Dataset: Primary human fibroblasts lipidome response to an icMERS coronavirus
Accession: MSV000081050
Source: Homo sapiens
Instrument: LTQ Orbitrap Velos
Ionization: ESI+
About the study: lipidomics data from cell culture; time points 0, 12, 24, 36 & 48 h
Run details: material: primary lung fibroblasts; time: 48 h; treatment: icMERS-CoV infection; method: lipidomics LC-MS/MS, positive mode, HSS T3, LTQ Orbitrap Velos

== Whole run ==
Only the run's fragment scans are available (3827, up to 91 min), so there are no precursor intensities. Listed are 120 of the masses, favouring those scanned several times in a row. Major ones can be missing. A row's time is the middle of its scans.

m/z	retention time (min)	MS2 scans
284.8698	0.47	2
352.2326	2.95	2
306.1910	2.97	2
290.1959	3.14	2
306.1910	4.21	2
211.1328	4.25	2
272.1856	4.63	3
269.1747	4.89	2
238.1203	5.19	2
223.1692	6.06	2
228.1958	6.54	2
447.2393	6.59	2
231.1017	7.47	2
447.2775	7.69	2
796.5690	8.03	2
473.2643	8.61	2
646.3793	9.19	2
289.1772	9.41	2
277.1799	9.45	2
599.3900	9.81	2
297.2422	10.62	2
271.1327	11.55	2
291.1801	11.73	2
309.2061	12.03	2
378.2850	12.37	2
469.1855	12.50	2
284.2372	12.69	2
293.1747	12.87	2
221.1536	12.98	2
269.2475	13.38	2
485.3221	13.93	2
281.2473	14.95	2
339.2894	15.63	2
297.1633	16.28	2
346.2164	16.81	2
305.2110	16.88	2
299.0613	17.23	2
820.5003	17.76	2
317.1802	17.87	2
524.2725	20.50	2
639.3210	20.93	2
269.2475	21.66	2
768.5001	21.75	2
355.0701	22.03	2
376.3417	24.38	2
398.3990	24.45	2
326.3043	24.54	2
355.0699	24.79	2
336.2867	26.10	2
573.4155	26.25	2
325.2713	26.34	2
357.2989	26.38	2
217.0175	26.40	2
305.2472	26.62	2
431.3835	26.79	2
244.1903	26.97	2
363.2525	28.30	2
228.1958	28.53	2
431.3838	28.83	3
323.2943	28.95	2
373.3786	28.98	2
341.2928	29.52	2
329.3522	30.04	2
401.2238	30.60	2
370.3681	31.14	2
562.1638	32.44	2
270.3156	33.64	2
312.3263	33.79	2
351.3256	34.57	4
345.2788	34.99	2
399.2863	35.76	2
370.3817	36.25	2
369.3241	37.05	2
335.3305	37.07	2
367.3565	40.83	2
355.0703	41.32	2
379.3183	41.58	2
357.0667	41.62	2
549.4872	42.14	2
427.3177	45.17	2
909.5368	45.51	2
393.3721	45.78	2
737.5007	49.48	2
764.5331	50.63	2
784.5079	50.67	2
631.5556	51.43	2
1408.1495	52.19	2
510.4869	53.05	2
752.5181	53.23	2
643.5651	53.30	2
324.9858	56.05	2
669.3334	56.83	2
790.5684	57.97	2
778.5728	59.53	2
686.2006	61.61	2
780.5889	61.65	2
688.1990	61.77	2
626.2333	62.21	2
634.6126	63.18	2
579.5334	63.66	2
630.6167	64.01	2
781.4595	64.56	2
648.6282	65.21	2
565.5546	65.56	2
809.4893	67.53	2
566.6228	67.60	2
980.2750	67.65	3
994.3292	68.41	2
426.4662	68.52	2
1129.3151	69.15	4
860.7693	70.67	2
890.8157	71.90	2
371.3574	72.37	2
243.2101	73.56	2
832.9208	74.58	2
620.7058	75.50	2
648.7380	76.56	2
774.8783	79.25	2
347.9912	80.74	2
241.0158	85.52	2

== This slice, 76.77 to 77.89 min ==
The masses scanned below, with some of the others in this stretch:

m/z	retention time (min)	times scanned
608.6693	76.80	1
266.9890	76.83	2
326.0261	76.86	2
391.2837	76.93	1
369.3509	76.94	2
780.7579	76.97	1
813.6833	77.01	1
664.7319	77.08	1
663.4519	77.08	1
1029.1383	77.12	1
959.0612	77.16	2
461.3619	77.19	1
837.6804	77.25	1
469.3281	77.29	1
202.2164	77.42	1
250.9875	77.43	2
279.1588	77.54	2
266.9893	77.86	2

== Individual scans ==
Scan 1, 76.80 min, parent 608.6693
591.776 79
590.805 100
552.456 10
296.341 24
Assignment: Likely inorganic or metal-containing ion.

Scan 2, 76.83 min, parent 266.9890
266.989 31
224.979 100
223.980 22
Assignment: Likely inorganic or metal-containing ion.

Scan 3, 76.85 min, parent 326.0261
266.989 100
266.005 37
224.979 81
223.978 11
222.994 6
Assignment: Precursor loses C2H4O2 to 266.005. Ranked ion formulas (unconfirmed): C12H12N3O4S2+, score 0.81. Top candidate: [M+H]+ of C12H11N3O4S2. If C12H12N3O4S2+: peaks explained: 266.989 C10H7N2O3S2+, 266.005 C10H8N3O2S2+, 224.979 C8H5N2O2S2+, 223.978 C4H6N3O4S2+. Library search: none.

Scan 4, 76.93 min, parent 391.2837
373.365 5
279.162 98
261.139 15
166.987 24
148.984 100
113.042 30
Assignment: Best ion formula, uncertain: C24H39O4+. A better scan would help confirm this. Some main peaks are unassigned, so the spectrum may be mixed.

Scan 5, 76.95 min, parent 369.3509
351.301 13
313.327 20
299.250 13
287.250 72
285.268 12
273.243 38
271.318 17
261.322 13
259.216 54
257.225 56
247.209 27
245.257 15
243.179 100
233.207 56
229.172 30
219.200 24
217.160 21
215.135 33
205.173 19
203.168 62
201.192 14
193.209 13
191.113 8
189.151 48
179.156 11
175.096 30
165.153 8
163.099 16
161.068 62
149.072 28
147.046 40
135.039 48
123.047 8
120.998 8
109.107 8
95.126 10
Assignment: Ion formula C27H45+; adduct and structure open. A better scan would help confirm this. Some main peaks are unassigned, so the spectrum may be mixed.

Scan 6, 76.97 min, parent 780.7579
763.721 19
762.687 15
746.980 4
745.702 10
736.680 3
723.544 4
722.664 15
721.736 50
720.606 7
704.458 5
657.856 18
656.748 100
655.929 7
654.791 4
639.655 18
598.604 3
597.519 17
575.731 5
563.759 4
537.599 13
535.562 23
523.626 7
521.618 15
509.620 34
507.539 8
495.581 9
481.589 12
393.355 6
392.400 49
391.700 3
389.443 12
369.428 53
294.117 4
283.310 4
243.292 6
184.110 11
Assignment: Best ion formula, uncertain: C53H98NO2+. Some main peaks are unassigned, so the spectrum may be mixed.

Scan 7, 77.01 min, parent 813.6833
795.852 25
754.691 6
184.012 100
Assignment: C47H94N2O6P+; most likely C47H93N2O6P as [M+H]+. No structure assigned. Class: Sphingolipids. A better scan would help confirm this.

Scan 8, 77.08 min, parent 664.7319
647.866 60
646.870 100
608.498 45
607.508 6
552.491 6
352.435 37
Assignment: Likely inorganic or metal-containing ion. A better scan would help confirm this.

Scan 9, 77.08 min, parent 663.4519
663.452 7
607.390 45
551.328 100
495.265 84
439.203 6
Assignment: [M+H]+ of C42H63O4P, probably Tris(2,4-di-tert-butylphenyl)phosphate, CC(C)(C)c1ccc(OP(=O)(Oc2ccc(C(C)(C)C)cc2C(C)(C)C)Oc2ccc(C(C)(C)C)cc2C(C)(C)C)c(C(C)(C)C)c1. Class: Organic phosphoric acids and derivatives.
Ranked candidates for C42H63O4P [M+H]+:
  Tris(2,4-di-tert-butylphenyl)phosphate, CC(C)(C)c1ccc(OP(=O)(Oc2ccc(C(C)(C)C)cc2C(C)(C)C)Oc2ccc(C(C)(C)C)cc2C(C)(C)C)c(C(C)(C)C)c1 80%
  tris(3,5-ditert-butylphenyl) phosphate, CC(C)(C)c1cc(OP(=O)(Oc2cc(C(C)(C)C)cc(C(C)(C)C)c2)Oc2cc(C(C)(C)C)cc(C(C)(C)C)c2)cc(C(C)(C)C)c1 4%
  other 16%
Assigned peaks:
  663.452 C42H64O4P+ precursor
  607.390 C38H56O4P+ (loss of C4H8)
  551.328 C34H48O4P+ (loss of C8H16)
  495.265 C30H40O4P+ (loss of C12H24)
  439.203 C26H32O4P+

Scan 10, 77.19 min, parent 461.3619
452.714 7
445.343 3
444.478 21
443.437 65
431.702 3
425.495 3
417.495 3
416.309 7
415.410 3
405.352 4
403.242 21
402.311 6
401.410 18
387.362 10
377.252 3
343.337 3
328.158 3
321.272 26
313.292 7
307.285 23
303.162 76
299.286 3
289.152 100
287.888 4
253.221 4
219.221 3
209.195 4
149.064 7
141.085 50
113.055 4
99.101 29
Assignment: Best ion formula, uncertain: C29H49O4+. A better scan would help confirm this. Some main peaks are unassigned, so the spectrum may be mixed.

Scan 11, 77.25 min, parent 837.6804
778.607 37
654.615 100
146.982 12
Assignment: Probably SM 42:1;O2, C47H95N2O6P, as [M+Na]+.
Assigned peaks:
  778.607 C44H86NNaO6P+ (loss of C3H9N)
  146.982 C2H5NaO4P+

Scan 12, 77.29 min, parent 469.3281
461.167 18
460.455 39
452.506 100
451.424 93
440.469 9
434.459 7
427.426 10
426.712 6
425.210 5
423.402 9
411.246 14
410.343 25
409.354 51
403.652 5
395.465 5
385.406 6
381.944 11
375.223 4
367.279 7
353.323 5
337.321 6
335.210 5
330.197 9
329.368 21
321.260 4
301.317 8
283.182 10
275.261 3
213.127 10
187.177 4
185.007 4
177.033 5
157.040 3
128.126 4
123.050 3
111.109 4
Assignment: Best ion formula, uncertain: C28H46NaO4+. A better scan would help confirm this.

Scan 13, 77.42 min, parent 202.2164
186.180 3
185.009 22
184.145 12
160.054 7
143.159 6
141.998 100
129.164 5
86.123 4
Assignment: Best ion formula, uncertain: C12H28NO+. Some main peaks are unassigned, so the spectrum may be mixed.

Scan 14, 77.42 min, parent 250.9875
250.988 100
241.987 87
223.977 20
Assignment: Likely inorganic or metal-containing ion.

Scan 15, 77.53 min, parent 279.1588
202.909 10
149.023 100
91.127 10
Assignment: C16H23O4+; most likely C16H22O4 as [M+H]+. No structure assigned. Class: Benzene and substituted derivatives.
Assigned peaks:
  149.023 C8H5O3+ (loss of C8H18O)

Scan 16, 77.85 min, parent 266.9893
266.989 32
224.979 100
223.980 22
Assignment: Likely inorganic or metal-containing ion.

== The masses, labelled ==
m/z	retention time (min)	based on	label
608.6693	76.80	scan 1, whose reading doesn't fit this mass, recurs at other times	unknown (perhaps background, or a peak's tail)
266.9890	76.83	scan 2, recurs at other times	probably an inorganic or metal-containing ion (perhaps background, or a peak's tail)
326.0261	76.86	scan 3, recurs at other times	unknown (perhaps background, or a peak's tail)
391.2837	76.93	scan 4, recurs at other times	tentatively C24H39O4+ (the spectrum may be mixed) (perhaps background, or a peak's tail)
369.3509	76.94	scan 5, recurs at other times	probably C27H45+ (the spectrum may be mixed) (perhaps background, or a peak's tail)
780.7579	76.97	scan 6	tentatively C53H98NO2+ (the spectrum may be mixed)
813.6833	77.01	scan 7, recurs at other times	probably C47H93N2O6P [M+H]+ (perhaps background, or a peak's tail)
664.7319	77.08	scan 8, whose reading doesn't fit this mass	unknown
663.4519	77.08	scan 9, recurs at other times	likely Tris(2,4-di-tert-butylphenyl)phosphate, C42H63O4P [M+H]+, usually a lab contaminant (perhaps background, or a peak's tail)
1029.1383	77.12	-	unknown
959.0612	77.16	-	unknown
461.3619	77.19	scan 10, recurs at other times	tentatively C29H49O4+ (the spectrum may be mixed) (perhaps background, or a peak's tail)
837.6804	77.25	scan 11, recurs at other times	likely SM 42:1;O2, C47H95N2O6P [M+Na]+ (perhaps background, or a peak's tail)
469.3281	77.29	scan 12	tentatively C28H46NaO4+
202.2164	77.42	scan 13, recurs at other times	tentatively C12H28NO+ (the spectrum may be mixed) (perhaps background, or a peak's tail)
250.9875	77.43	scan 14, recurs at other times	probably an inorganic or metal-containing ion (perhaps background, or a peak's tail)
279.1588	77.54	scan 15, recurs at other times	probably C16H22O4 [M+H]+ (perhaps background, or a peak's tail)
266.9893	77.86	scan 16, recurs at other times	probably an inorganic or metal-containing ion (perhaps background, or a peak's tail)